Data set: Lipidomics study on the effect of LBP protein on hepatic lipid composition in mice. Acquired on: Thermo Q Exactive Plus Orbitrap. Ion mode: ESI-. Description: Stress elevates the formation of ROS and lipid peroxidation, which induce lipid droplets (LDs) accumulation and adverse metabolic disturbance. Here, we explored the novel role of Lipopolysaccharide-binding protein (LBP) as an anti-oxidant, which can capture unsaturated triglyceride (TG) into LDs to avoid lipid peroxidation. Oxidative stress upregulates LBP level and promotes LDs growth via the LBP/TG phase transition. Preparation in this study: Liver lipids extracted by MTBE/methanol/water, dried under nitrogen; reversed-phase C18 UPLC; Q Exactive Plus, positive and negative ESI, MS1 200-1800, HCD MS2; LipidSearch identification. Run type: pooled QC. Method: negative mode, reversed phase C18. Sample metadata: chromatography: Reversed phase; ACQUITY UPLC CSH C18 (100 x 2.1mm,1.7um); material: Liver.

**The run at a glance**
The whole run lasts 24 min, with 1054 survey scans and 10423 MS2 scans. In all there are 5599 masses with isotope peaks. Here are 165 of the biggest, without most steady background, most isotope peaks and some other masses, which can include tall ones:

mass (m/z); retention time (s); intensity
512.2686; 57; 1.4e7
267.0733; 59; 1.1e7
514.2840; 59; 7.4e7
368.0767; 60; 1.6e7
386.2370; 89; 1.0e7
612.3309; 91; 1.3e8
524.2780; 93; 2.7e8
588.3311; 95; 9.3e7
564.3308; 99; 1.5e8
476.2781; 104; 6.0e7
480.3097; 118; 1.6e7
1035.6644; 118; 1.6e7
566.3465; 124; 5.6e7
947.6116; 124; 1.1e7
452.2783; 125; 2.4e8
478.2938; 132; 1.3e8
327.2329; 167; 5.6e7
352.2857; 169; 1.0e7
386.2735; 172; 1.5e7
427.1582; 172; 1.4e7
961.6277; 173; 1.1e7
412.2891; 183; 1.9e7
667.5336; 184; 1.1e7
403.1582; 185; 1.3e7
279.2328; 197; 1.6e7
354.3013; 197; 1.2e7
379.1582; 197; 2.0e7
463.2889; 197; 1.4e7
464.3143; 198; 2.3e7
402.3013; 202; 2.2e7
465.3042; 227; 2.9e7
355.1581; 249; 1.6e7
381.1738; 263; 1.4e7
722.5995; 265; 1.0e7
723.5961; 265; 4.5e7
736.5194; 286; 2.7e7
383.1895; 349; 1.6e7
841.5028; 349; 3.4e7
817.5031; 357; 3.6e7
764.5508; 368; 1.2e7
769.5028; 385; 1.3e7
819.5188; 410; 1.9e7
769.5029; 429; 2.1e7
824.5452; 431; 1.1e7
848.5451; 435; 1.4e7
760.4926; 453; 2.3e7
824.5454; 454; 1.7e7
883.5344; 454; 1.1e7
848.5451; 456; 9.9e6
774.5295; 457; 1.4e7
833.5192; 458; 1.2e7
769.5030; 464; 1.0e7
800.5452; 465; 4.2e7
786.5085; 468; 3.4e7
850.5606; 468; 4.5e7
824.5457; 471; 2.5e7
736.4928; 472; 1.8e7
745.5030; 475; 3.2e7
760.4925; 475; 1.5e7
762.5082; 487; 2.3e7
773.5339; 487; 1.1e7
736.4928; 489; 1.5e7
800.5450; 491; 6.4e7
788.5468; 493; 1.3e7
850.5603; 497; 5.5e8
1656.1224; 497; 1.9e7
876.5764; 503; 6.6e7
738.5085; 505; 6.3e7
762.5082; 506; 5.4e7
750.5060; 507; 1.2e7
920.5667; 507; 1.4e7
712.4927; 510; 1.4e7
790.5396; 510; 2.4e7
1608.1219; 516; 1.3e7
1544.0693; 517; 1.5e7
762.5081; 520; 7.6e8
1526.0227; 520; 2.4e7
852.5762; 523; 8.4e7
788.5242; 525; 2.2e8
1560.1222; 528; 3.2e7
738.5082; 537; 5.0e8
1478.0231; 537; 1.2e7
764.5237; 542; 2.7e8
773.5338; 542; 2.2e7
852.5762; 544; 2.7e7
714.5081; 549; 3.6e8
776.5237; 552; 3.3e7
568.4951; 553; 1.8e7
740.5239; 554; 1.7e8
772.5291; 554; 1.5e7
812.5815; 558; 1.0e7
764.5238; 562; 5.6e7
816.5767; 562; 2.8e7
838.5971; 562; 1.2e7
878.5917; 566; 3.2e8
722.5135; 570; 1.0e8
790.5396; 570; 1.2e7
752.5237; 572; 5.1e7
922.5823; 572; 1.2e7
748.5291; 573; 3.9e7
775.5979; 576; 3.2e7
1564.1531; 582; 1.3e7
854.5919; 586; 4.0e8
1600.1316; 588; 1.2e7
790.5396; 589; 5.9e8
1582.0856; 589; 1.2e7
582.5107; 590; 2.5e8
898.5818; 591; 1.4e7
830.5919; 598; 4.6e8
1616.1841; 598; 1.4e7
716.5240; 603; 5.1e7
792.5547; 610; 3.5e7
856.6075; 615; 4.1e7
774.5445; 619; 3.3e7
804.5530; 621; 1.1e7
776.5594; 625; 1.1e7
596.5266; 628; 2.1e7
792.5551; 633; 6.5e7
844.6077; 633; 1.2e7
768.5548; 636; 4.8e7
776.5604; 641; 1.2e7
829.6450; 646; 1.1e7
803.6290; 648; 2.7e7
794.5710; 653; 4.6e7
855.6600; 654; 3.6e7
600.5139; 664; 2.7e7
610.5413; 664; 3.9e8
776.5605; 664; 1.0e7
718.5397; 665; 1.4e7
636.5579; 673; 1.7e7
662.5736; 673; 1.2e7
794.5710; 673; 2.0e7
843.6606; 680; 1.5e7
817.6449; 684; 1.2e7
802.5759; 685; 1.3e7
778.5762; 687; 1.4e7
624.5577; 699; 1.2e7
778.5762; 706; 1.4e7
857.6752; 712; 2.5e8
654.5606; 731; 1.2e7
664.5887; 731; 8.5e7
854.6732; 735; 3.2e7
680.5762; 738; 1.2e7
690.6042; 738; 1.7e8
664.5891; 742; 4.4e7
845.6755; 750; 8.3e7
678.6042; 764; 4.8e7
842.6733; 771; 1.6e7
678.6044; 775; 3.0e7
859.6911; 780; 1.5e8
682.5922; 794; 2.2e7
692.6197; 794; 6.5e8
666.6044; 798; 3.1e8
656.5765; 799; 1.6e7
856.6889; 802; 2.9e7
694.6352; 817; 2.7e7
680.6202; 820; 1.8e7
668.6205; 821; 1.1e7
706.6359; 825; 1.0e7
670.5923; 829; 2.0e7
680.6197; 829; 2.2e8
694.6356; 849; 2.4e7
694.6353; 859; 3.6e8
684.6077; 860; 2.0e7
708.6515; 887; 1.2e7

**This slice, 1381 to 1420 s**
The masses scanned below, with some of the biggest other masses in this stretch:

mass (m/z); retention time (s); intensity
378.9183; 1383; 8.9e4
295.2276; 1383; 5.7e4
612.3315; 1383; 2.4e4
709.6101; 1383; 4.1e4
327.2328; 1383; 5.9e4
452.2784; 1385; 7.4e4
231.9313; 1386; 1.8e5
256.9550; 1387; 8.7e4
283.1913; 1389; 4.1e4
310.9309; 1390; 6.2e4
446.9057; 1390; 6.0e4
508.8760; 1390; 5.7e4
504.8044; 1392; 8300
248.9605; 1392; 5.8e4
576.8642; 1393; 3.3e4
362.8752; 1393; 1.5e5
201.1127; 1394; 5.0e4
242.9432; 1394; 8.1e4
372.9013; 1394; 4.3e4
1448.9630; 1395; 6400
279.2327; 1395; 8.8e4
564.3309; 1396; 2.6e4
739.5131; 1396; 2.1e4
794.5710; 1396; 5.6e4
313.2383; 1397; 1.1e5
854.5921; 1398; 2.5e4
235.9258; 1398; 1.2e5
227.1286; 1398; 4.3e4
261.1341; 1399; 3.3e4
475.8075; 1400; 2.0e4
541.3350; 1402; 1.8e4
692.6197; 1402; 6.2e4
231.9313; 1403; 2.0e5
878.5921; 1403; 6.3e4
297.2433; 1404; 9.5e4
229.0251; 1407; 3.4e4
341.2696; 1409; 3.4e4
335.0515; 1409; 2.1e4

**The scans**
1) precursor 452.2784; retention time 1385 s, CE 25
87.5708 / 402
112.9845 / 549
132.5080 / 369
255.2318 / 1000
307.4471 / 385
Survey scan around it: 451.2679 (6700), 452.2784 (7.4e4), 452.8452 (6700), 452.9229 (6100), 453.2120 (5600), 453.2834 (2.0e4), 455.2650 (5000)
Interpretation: Tentatively the lipid LPE 16:0 (C21H44NO7P, [M-H]-). Much of the strong signal is not assigned to this ion.

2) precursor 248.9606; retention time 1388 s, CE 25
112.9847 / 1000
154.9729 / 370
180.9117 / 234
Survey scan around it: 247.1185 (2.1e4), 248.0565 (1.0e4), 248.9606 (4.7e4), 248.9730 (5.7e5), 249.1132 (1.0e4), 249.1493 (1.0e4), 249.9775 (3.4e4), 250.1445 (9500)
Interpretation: Reads as inorganic or metal-containing ion. Estimated probability 0.80. The spectrum may be mixed.

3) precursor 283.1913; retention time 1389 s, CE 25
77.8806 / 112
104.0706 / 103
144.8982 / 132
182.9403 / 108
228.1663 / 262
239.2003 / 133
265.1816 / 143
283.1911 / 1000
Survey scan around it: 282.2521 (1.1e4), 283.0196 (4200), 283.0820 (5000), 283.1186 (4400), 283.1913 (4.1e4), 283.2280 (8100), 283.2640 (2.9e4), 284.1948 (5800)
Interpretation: Best ion formula, uncertain: C16H27O4-. The spectrum may be mixed.

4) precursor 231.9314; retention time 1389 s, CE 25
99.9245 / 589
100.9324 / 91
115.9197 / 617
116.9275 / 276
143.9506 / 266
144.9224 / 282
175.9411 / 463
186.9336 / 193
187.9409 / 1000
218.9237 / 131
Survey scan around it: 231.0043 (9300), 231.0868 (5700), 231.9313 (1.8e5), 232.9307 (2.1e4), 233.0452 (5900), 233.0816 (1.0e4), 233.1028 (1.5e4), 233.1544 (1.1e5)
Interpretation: Reads as inorganic or metal-containing ion. Estimated probability 0.80.

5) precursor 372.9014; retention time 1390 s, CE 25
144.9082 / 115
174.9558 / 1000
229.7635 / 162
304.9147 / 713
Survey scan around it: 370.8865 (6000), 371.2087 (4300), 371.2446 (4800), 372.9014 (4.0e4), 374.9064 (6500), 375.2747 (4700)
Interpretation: Reads as inorganic or metal-containing ion. This scan alone may not settle the call. Estimated probability 0.78.

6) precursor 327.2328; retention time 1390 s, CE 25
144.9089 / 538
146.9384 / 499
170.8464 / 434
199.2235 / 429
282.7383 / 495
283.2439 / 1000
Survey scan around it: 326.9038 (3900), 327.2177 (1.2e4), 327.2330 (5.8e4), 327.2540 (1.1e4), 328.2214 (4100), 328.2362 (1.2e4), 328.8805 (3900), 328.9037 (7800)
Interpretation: Ion C22H31O2-, likely [M-H]- of C22H32O2; structure open. Much of the strong signal is not assigned to this ion.

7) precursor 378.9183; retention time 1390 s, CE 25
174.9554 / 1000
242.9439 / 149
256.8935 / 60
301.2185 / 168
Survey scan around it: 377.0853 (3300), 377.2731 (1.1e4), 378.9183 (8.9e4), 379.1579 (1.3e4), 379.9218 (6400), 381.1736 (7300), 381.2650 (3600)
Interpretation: Reads as inorganic or metal-containing ion. Estimated probability 0.65.

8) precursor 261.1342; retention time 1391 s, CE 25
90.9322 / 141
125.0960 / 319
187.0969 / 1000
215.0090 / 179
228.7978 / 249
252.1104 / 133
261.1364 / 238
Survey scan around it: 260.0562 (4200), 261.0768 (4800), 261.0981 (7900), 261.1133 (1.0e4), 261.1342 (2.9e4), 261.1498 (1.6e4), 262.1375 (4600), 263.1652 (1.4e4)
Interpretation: Best ion formula, uncertain: C12H21O6-. The spectrum may be mixed.

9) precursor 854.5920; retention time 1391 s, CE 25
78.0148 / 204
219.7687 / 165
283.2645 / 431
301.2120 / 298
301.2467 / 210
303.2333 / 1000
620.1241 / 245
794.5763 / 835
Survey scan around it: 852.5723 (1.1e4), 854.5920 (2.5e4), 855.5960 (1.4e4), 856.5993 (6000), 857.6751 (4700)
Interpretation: Peaks explained: 303.2333 C20H31O2-, 283.2645 C18H35O2-. Ion C47H85NO10P-, likely [M+HCOO]- of C46H84NO8P; structure open.

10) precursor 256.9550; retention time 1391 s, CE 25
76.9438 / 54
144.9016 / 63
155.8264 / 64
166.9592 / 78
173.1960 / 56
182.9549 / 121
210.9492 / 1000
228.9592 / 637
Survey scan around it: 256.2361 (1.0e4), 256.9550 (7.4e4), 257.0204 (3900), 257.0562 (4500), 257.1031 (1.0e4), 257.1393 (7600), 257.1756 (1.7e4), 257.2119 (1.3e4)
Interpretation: Reads as inorganic or metal-containing ion. Estimated probability 0.80.

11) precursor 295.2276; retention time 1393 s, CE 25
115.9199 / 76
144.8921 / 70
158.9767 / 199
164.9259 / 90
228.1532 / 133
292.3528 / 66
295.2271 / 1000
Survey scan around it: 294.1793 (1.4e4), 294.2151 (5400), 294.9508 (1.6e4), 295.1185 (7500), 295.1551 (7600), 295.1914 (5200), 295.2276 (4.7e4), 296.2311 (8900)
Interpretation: Reads as inorganic or metal-containing ion. This scan alone may not settle the call. Estimated probability 0.78.

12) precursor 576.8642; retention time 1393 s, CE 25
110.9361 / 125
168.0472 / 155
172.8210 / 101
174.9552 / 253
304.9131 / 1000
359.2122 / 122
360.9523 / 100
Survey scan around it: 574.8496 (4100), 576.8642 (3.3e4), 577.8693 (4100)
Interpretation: Reads as inorganic or metal-containing ion. This scan alone may not settle the call. Estimated probability 0.78.

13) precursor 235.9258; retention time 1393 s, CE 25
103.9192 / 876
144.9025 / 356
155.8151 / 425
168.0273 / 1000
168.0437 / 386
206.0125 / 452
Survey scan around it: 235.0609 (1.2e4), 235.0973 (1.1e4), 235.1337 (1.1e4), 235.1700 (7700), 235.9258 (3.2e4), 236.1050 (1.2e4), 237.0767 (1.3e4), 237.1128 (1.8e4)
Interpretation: Reads as inorganic or metal-containing ion. This scan alone may not settle the call. Estimated probability 0.78.

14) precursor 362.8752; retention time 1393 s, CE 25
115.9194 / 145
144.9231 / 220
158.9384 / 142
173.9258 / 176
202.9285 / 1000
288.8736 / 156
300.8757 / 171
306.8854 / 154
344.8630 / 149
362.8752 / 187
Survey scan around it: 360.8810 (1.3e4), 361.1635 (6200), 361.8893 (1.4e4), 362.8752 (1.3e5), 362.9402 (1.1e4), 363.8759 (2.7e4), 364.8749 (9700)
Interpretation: Reads as inorganic or metal-containing ion. Estimated probability 0.80.

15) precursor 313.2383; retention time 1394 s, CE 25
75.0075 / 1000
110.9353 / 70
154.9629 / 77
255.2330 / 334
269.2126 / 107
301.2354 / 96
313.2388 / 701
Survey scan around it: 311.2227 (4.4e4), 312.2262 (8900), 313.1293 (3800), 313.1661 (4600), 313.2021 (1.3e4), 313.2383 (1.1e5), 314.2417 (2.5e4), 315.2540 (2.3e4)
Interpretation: Assigned ions: 269.2126 C16H29O3-, 255.2330 C16H31O2-. Ion C18H33O4-, likely [M-H]- of C18H34O4; structure open.

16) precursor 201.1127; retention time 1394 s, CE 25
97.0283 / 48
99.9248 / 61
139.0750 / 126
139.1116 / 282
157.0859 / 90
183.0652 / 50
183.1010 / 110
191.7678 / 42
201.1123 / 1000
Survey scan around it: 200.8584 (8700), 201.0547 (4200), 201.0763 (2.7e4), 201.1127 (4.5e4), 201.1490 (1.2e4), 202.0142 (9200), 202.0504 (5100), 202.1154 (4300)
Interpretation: Best ion formula, uncertain: C10H17O4-. This scan alone may not settle the call. The spectrum may be mixed.

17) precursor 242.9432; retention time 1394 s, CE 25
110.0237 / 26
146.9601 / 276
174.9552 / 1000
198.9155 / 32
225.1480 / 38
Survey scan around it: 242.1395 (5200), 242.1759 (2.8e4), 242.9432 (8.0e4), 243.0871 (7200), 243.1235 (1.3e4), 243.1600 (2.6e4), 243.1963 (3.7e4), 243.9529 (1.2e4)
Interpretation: Reads as inorganic or metal-containing ion. This scan alone may not settle the call. Estimated probability 0.78. The spectrum may be mixed.

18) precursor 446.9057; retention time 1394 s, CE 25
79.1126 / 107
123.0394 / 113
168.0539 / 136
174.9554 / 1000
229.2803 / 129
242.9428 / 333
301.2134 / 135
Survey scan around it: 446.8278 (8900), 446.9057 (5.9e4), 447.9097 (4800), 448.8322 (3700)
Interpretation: Reads as inorganic or metal-containing ion. Estimated probability 0.80.

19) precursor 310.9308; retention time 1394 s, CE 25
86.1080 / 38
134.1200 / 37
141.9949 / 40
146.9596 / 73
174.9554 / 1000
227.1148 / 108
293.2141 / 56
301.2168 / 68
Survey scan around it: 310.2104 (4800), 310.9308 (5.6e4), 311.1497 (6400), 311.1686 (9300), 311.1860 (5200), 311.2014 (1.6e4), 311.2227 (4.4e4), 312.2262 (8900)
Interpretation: Reads as inorganic or metal-containing ion. Estimated probability 0.80. The spectrum may be mixed.

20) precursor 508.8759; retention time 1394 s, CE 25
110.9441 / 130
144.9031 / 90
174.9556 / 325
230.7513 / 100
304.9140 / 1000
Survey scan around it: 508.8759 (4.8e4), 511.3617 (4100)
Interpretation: Reads as inorganic or metal-containing ion. Estimated probability 0.65.

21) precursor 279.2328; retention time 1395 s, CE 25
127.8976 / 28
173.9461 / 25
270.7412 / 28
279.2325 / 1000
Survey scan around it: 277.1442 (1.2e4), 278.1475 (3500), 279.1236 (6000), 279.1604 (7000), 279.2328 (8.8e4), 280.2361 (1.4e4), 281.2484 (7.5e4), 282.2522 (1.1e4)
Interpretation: Best ion formula, uncertain: C18H31O2-. May be an in-source fragment.

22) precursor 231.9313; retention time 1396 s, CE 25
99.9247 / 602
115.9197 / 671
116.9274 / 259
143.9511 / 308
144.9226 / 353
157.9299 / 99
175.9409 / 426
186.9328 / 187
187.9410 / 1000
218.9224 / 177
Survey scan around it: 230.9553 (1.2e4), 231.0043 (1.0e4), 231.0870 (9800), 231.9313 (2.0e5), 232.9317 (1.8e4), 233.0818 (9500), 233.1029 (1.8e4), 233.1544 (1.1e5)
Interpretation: Reads as inorganic or metal-containing ion. Estimated probability 0.80.

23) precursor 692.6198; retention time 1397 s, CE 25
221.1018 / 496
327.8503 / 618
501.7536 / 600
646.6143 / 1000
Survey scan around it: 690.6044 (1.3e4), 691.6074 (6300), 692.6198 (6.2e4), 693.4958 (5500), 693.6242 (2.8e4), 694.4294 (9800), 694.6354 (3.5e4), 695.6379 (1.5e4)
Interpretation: Ion formula C43H82NO5-; adduct and structure open. Much of the strong signal is not assigned to this ion.

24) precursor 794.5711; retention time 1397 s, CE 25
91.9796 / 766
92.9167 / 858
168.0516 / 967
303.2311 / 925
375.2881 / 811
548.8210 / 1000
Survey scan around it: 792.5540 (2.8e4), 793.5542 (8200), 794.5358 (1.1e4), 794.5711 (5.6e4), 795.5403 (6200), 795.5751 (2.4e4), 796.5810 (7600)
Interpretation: Best ion formula, uncertain: C45H81NO8P-.

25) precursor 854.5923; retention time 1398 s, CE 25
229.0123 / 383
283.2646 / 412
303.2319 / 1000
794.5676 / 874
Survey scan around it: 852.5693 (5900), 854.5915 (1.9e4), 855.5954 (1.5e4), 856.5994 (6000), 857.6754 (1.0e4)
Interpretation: Fragment formulas: 794.5676 C45H81NO8P-, 303.2319 C20H31O2-, 283.2646 C18H35O2-, 229.0123 C5H10O8P-. Likely the lipid PC 38:4 (C46H84NO8P, [M+HCOO]-). Estimated probability 0.82.

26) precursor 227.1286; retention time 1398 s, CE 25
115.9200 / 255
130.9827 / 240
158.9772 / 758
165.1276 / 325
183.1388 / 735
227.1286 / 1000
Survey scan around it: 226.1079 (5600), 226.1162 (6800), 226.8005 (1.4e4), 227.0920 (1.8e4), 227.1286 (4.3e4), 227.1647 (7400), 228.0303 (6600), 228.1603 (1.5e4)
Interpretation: Assigned product ions: 183.1388 C11H19O2-, 165.1276 C11H17O-. Ion formula C12H19O4-; adduct and structure open. The spectrum may be mixed.

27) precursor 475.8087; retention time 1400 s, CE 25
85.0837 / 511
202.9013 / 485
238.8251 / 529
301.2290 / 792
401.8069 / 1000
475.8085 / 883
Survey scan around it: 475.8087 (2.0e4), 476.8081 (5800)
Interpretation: Reads as inorganic or metal-containing ion. Estimated probability 0.65.

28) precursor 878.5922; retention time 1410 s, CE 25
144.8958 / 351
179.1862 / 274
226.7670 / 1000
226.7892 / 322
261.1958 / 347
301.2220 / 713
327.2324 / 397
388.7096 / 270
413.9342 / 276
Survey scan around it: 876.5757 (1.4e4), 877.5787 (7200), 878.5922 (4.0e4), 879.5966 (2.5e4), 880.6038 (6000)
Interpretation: Best ion formula, uncertain: C49H85NO10P-. Much of the strong signal is not assigned to this ion.

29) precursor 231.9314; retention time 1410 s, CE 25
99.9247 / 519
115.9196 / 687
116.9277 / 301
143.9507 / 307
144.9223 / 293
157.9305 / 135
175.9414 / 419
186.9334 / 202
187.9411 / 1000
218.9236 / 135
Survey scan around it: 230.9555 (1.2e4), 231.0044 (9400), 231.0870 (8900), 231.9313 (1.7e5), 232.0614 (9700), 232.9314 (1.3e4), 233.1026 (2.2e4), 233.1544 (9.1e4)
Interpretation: Reads as inorganic or metal-containing ion. Estimated probability 0.80.

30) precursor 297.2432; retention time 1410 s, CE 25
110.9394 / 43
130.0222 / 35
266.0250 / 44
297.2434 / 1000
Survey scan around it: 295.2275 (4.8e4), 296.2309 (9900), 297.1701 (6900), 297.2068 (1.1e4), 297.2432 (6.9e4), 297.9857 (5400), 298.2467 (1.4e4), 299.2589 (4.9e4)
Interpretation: Ion formula C18H33O3-; adduct and structure open. This scan alone may not settle the call.

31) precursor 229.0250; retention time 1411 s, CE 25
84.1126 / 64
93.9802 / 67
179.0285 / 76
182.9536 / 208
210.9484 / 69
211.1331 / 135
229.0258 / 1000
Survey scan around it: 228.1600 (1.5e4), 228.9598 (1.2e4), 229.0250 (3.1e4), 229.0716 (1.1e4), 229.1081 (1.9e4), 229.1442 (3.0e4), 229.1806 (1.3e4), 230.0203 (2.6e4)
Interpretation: Reads as inorganic or metal-containing ion. This scan alone may not settle the call. Estimated probability 0.78. The spectrum may be mixed.

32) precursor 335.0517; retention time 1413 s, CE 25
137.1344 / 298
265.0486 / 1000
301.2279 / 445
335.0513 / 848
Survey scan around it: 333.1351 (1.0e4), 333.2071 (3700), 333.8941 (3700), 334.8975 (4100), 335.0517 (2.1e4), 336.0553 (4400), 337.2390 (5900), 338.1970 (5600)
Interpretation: [M-H]- of C15H10F6O2, probably Bisphenol AF, Oc1ccc(C(c2ccc(O)cc2)(C(F)(F)F)C(F)(F)F)cc1. Estimated probability 0.71. Class: Benzene and substituted derivatives.
Structure candidates for C15H10F6O2 [M-H]-, most likely first: Bisphenol AF, Oc1ccc(C(c2ccc(O)cc2)(C(F)(F)F)C(F)(F)F)cc1: 0.71; Oc1ccccc1C(c1ccccc1O)(C(F)(F)F)C(F)(F)F: 0.11; Oc1ccc(-c2ccccc2)cc1C(O)(C(F)(F)F)C(F)(F)F: 0.03; other: 0.15

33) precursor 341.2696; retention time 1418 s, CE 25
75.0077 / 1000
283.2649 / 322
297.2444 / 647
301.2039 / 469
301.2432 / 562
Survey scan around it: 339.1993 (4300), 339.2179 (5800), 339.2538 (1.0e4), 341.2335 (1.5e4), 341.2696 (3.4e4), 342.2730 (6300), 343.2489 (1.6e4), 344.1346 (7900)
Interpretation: Ion formula C20H37O4-; adduct and structure open. This scan alone may not settle the call.

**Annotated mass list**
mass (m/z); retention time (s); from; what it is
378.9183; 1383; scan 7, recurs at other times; probably an inorganic or metal-containing ion (perhaps background, or a peak's tail)
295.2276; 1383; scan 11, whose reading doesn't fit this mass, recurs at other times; unknown (perhaps background, or a peak's tail)
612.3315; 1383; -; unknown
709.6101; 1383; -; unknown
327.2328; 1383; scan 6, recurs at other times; probably C22H32O2 [M-H]- (the spectrum may be mixed) (perhaps background, or a peak's tail)
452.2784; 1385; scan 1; tentatively LPE 16:0, C21H44NO7P [M-H]- (the spectrum may be mixed)
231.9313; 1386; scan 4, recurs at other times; probably an inorganic or metal-containing ion (perhaps background, or a peak's tail)
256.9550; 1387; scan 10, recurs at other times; probably an inorganic or metal-containing ion (perhaps background, or a peak's tail)
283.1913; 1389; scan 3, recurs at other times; tentatively C16H27O4- (the spectrum may be mixed) (perhaps background, or a peak's tail)
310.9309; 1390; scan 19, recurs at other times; probably an inorganic or metal-containing ion (perhaps background, or a peak's tail)
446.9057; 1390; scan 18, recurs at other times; probably an inorganic or metal-containing ion (perhaps background, or a peak's tail)
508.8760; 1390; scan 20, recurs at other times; probably an inorganic or metal-containing ion (perhaps background, or a peak's tail)
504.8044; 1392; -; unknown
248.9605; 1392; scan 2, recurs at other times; probably an inorganic or metal-containing ion (perhaps background, or a peak's tail)
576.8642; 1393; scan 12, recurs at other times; probably an inorganic or metal-containing ion (perhaps background, or a peak's tail)
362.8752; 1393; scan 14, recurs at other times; probably an inorganic or metal-containing ion (perhaps background, or a peak's tail)
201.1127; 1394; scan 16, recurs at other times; tentatively C10H17O4- (the spectrum may be mixed) (perhaps background, or a peak's tail)
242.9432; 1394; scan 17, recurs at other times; probably an inorganic or metal-containing ion (perhaps background, or a peak's tail)
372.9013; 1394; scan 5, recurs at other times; probably an inorganic or metal-containing ion (perhaps background, or a peak's tail)
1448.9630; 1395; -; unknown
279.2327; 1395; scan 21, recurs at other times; tentatively C18H31O2- (perhaps background, or a peak's tail)
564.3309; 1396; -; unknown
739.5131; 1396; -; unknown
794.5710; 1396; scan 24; tentatively C45H81NO8P-
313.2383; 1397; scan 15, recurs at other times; probably C18H34O4 [M-H]- (perhaps background, or a peak's tail)
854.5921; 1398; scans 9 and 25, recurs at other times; likely PC 38:4, C46H84NO8P [M+HCOO]- (perhaps background, or a peak's tail)
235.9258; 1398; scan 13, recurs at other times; probably an inorganic or metal-containing ion (perhaps background, or a peak's tail)
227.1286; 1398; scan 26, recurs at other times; probably C12H19O4- (the spectrum may be mixed) (perhaps background, or a peak's tail)
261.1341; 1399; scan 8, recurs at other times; tentatively C12H21O6- (the spectrum may be mixed) (perhaps background, or a peak's tail)
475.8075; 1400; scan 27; probably an inorganic or metal-containing ion
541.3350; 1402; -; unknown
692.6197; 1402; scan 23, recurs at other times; probably C43H82NO5- (the spectrum may be mixed) (perhaps background, or a peak's tail)
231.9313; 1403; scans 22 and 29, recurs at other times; probably an inorganic or metal-containing ion (perhaps background, or a peak's tail)
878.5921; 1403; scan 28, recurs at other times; tentatively C49H85NO10P- (the spectrum may be mixed) (perhaps background, or a peak's tail)
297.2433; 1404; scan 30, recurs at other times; probably C18H33O3- (perhaps background, or a peak's tail)
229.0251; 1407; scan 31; probably an inorganic or metal-containing ion
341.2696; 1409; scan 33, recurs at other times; probably C20H37O4- (perhaps background, or a peak's tail)
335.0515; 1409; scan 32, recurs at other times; likely Bisphenol AF, C15H10F6O2 [M-H]-, usually a lab contaminant (perhaps background, or a peak's tail)